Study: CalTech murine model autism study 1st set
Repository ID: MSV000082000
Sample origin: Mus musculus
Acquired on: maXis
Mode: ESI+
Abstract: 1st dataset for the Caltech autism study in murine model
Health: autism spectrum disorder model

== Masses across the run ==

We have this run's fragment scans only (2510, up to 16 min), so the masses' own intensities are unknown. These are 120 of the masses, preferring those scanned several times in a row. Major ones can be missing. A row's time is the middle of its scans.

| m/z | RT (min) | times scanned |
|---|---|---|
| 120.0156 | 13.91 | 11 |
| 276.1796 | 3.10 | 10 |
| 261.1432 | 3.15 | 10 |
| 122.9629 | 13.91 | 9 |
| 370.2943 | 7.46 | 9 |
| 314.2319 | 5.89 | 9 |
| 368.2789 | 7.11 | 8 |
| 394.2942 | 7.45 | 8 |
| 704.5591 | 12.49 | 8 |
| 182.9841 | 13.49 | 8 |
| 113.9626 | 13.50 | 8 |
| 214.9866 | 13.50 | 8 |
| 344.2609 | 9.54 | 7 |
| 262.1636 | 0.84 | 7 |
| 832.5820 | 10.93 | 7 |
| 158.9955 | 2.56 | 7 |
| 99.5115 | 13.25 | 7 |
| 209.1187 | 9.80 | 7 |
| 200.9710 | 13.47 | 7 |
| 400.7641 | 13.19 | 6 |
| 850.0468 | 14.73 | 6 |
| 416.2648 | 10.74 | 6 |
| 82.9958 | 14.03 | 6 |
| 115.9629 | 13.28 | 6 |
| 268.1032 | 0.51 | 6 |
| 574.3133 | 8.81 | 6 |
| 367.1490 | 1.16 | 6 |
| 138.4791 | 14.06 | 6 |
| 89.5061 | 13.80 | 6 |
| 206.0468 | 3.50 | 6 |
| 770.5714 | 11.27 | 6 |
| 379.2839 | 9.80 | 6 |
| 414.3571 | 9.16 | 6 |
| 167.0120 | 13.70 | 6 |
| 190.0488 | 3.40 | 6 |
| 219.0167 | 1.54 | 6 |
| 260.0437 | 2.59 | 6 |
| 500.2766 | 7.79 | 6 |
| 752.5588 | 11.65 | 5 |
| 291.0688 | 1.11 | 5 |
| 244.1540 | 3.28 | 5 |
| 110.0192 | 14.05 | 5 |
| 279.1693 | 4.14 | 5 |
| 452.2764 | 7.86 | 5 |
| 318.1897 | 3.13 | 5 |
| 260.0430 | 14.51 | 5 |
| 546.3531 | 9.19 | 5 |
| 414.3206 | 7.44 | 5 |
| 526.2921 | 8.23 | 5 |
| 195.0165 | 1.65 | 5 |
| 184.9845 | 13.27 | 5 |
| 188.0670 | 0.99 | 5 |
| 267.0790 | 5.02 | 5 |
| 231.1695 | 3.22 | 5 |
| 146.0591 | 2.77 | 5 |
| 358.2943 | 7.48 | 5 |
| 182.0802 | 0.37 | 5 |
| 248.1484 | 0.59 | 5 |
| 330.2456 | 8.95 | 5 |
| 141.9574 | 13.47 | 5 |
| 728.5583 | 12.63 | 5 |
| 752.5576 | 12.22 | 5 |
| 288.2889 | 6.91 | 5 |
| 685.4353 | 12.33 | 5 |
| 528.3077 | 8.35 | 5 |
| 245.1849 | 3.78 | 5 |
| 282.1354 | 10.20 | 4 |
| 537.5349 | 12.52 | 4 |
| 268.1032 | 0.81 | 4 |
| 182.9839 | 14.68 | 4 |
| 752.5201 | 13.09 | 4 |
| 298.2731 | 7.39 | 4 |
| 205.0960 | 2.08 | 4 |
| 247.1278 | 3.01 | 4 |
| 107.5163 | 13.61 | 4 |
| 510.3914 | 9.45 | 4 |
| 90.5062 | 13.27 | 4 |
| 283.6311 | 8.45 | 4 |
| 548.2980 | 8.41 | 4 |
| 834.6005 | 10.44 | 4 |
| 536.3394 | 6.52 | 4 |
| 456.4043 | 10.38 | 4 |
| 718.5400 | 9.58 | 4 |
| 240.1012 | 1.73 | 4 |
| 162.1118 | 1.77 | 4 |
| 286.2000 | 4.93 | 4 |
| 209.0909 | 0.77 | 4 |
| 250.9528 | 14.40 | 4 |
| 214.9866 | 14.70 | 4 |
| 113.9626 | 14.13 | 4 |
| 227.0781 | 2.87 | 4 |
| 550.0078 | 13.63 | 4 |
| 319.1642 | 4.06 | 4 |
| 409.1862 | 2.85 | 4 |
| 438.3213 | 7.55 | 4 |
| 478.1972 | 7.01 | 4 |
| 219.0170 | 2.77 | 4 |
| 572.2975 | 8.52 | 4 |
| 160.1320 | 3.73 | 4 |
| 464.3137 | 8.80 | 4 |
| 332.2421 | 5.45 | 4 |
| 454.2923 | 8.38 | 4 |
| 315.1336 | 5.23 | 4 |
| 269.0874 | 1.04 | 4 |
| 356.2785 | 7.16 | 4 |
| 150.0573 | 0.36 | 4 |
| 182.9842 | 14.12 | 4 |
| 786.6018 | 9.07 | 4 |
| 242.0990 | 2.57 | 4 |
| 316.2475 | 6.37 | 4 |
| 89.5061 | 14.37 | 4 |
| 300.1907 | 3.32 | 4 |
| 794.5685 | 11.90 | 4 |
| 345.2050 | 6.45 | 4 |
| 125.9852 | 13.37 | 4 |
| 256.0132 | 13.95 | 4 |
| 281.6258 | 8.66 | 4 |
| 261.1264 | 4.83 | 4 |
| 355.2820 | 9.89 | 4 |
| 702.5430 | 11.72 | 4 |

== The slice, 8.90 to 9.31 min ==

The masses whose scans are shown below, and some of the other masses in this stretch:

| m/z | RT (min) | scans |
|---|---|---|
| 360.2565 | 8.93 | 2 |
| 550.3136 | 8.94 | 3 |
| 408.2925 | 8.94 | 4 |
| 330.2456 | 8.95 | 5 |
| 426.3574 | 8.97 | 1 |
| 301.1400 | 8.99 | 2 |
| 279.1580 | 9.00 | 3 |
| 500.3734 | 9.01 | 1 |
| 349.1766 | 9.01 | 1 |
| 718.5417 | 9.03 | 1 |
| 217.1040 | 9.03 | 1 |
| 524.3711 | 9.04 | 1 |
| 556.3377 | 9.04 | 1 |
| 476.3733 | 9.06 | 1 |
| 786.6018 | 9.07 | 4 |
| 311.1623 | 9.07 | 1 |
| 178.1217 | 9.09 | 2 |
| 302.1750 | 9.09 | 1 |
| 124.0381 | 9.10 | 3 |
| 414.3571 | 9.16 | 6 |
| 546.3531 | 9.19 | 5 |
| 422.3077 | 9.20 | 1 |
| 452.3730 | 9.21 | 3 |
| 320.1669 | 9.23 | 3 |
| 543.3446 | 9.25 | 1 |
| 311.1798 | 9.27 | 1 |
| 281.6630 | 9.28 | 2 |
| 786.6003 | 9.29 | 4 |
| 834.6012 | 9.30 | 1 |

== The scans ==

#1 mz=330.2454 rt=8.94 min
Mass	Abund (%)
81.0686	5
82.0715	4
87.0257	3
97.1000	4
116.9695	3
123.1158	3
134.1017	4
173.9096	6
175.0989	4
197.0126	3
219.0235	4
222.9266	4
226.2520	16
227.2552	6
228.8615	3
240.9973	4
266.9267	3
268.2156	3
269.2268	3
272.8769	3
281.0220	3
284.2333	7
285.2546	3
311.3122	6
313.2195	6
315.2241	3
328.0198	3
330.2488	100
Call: Losses from the precursor: NH3 to 313.2195. Small ions: 123.1158 C9H15+, 97.1000 C7H13+.

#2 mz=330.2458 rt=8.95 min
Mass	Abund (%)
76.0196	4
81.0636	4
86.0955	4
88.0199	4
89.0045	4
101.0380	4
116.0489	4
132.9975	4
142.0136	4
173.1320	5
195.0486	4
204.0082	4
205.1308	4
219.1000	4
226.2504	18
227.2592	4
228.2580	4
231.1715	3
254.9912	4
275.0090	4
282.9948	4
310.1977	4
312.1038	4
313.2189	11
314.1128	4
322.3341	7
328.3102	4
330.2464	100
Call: Losses from the precursor: NH3 to 313.2189. Small ions: 116.0489 C8H6N+, 101.0380 C8H5+, 86.0955 C5H12N+. Often a marker: 86.0955 (leucine or isoleucine immonium); isomers are possible.

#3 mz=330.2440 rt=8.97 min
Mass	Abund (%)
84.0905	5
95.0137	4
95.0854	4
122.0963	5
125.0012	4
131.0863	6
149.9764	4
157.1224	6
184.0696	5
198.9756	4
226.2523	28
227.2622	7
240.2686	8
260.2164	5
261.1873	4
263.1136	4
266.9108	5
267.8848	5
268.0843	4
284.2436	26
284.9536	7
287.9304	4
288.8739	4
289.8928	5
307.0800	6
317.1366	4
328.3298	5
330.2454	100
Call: Small ions: 157.1224 C9H17O2+, 122.0963 C8H12N+, 95.0854 C7H11+.

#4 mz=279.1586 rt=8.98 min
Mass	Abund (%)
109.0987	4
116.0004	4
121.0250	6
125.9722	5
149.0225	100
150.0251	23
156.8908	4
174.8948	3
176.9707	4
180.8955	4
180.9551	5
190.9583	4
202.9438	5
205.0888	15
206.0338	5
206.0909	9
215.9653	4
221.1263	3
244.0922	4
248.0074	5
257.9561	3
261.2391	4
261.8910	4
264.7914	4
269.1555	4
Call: [M+H]+ of C16H22O4; a weak lead is Dibutyl phthalate, CCCCOC(=O)c1ccccc1C(=O)OCCCC or something close to it. A better scan would help confirm this.
Annotated peaks: 149.0225 C8H5O3+
Structure candidates for C16H22O4 [M+H]+, most likely first: Dibutyl phthalate, CCCCOC(=O)c1ccccc1C(=O)OCCCC: 0.19; Butyl isobutyl phthalate, CCCCOC(=O)c1ccccc1C(=O)OCC(C)C: 0.03; other: 0.78

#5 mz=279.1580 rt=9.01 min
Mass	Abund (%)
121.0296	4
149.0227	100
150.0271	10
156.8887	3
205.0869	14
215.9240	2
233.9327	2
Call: Likely formula C16H22O4 ([M+H]+, ion C16H23O4+). Likely class: Benzene and substituted derivatives. A better scan would help confirm this.
Annotated peaks: 149.0227 C8H5O3+
Structure candidates for C16H22O4 [M+H]+, most likely first: Dibutyl phthalate, CCCCOC(=O)c1ccccc1C(=O)OCCCC: 0.23; Diisobutyl phthalate, CC(C)COC(=O)c1ccccc1C(=O)OCC(C)C: 0.03; other: 0.74

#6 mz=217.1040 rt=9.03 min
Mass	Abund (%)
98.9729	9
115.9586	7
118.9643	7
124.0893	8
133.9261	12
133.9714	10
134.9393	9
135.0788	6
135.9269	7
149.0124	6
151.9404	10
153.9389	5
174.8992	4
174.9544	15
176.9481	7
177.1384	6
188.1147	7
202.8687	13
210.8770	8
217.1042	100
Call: Likely inorganic or metal-containing ion. A better scan would help confirm this.

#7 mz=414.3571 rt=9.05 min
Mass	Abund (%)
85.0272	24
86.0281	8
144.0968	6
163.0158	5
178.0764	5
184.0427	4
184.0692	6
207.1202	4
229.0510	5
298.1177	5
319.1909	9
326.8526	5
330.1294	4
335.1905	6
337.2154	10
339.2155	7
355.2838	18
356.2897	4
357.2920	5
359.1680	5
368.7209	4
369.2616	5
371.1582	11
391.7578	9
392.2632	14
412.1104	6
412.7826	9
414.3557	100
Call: Ion formula probably C24H48NO4+.

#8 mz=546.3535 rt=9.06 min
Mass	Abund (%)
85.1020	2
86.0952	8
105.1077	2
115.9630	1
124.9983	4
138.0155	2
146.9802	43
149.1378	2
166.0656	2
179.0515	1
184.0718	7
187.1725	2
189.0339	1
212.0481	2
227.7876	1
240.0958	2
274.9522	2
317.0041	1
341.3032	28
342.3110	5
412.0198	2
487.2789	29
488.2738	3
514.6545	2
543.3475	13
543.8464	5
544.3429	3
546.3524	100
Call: Tentatively the lipid LPC 18:0 (C26H54NO7P, [M+Na]+).
Annotated peaks: 546.3524 C26H54NNaO7P+ (precursor); 488.2738 C22H44NNaO7P+ (loss of C4H10); 487.2789 C23H45NaO7P+ (loss of C3H9N); 341.3032 C21H41O3+; 146.9802 C2H5NaO4P+; 86.0952 C5H12N+; 85.1020 C6H13+

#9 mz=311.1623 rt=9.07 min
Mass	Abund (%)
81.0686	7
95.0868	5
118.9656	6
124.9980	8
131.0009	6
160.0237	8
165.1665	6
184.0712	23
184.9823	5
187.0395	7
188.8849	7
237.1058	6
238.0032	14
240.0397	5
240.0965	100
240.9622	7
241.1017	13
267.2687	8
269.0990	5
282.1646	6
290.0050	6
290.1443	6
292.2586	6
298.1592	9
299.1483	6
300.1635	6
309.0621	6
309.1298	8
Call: Ion formula probably C20H23O3+. The call may need more than this one scan. Much of the strong signal is not assigned to this ion.

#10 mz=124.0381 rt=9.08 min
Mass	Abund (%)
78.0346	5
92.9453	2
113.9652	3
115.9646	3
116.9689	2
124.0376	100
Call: Ion formula probably C6H6NO2+.

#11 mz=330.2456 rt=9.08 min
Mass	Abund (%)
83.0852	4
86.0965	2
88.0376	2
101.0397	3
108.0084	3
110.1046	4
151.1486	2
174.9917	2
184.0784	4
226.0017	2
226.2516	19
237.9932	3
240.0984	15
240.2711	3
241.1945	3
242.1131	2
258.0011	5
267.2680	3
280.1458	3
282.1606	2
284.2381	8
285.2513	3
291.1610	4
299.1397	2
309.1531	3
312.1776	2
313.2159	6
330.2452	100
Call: Losses from the precursor: CH2O2 to 284.2381. Small ions: 88.0376 C3H6NO2+, 86.0965 C5H12N+, 83.0852 C6H11+.

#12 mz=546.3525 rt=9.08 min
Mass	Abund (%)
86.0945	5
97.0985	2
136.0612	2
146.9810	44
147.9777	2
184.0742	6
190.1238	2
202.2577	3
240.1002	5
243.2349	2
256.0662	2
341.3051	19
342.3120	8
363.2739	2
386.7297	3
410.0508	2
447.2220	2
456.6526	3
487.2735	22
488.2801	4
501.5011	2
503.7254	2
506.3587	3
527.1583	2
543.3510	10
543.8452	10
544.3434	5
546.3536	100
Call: Tentatively the lipid PC O-18:0 (C26H54NO7P, [M+Na]+).
Annotated peaks: 546.3536 C26H54NNaO7P+ (precursor); 487.2735 C23H45NaO7P+ (loss of C3H9N); 147.9777 C3H3NO4P+; 146.9810 C2H5NaO4P+

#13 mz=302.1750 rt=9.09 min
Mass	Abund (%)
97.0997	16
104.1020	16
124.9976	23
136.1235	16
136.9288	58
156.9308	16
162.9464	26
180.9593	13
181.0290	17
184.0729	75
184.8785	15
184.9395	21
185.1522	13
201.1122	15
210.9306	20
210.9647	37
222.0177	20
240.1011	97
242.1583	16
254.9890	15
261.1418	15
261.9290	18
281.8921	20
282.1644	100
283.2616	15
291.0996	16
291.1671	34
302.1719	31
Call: Small ions: 97.0997 C7H13+.

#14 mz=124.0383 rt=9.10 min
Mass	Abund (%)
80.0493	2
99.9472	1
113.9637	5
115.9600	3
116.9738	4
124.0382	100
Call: Ion formula probably C6H6NO2+. A better scan would help confirm this.

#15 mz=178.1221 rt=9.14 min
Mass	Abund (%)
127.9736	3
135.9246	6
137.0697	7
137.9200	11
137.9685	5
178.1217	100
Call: Ion formula probably C11H16NO+. A better scan would help confirm this.

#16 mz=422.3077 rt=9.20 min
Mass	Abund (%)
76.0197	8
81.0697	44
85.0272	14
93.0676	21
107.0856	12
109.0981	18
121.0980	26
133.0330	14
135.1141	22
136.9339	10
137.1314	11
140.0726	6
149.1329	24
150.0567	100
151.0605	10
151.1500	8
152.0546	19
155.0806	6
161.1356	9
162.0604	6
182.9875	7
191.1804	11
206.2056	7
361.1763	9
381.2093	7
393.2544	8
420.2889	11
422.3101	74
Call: Small ions: 149.1329 C11H17+, 137.1314 C10H17+, 107.0856 C8H11+, 81.0697 C6H9+.

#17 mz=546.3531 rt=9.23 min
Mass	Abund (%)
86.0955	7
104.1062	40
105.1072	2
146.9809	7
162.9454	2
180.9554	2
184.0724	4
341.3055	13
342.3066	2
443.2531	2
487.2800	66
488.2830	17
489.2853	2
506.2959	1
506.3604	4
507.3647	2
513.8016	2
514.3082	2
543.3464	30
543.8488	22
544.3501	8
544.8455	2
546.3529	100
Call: Probably LPC 18:0, C26H54NO7P, as [M+Na]+.
Annotated peaks: 546.3529 C26H54NNaO7P+ (precursor); 506.3604 C26H53NO6P+ (loss of HNaO); 487.2800 C23H45NaO7P+ (loss of C3H9N); 146.9809 C2H5NaO4P+; 104.1062 C5H14NO+; 86.0955 C5H12N+

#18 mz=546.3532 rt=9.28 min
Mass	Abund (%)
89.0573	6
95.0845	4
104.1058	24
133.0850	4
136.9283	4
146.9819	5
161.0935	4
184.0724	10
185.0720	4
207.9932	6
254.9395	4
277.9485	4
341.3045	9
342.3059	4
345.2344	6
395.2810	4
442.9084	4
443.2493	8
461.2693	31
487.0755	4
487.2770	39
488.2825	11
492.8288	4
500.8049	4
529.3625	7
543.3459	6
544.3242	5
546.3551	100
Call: Losses from the precursor: C3H9N to 487.2770. Small ions: 104.1058 C5H14NO+, 95.0845 C7H11+. Often a marker: 104.1058 (choline); isomers are possible.

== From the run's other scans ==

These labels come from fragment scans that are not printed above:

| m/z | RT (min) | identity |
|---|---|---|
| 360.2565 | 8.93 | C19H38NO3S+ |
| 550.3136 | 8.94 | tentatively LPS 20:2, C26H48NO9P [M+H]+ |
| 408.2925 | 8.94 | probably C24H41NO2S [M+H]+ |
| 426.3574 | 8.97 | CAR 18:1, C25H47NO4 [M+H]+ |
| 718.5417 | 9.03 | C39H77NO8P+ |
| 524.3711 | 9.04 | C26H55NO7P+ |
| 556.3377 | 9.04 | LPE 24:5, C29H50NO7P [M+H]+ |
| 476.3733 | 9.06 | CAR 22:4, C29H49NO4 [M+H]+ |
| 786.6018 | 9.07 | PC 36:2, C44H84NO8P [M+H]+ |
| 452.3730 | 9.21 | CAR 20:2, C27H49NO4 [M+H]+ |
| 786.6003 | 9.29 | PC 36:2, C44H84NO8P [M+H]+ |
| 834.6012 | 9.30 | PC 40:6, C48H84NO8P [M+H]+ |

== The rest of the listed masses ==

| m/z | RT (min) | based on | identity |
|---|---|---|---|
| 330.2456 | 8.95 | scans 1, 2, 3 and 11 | unassigned |
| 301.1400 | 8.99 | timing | probably [M+Na]+ of the molecule that gives 279.1580 (tentatively Dibutyl phthalate or an isomer), usually a lab contaminant |
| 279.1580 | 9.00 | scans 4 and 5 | tentatively Dibutyl phthalate or an isomer, C16H22O4 [M+H]+, usually a lab contaminant |
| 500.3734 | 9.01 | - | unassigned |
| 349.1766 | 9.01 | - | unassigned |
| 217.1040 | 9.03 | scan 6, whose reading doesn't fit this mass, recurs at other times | unassigned (perhaps background, or a peak's tail) |
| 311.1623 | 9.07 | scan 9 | tentatively C20H23O3+ (the spectrum may be mixed) |
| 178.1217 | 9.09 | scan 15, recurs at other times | tentatively C11H16NO+ (perhaps background, or a peak's tail) |
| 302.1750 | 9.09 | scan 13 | unassigned |
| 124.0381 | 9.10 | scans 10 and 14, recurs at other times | tentatively C6H6NO2+ (perhaps background, or a peak's tail) |
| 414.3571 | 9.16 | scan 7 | tentatively C24H48NO4+ |
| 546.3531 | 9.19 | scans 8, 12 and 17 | likely LPC 18:0, C26H54NO7P [M+Na]+ |
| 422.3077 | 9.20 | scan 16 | unassigned |
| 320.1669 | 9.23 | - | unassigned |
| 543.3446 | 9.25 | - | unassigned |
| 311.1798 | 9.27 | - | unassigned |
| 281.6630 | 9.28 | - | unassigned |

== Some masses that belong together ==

- At 9.00 min, 2 masses probably come from one molecule, tentatively Dibutyl phthalate or an isomer (C16H22O4), usually a lab contaminant: 279.1580 [M+H]+ and 301.1400 [M+Na]+.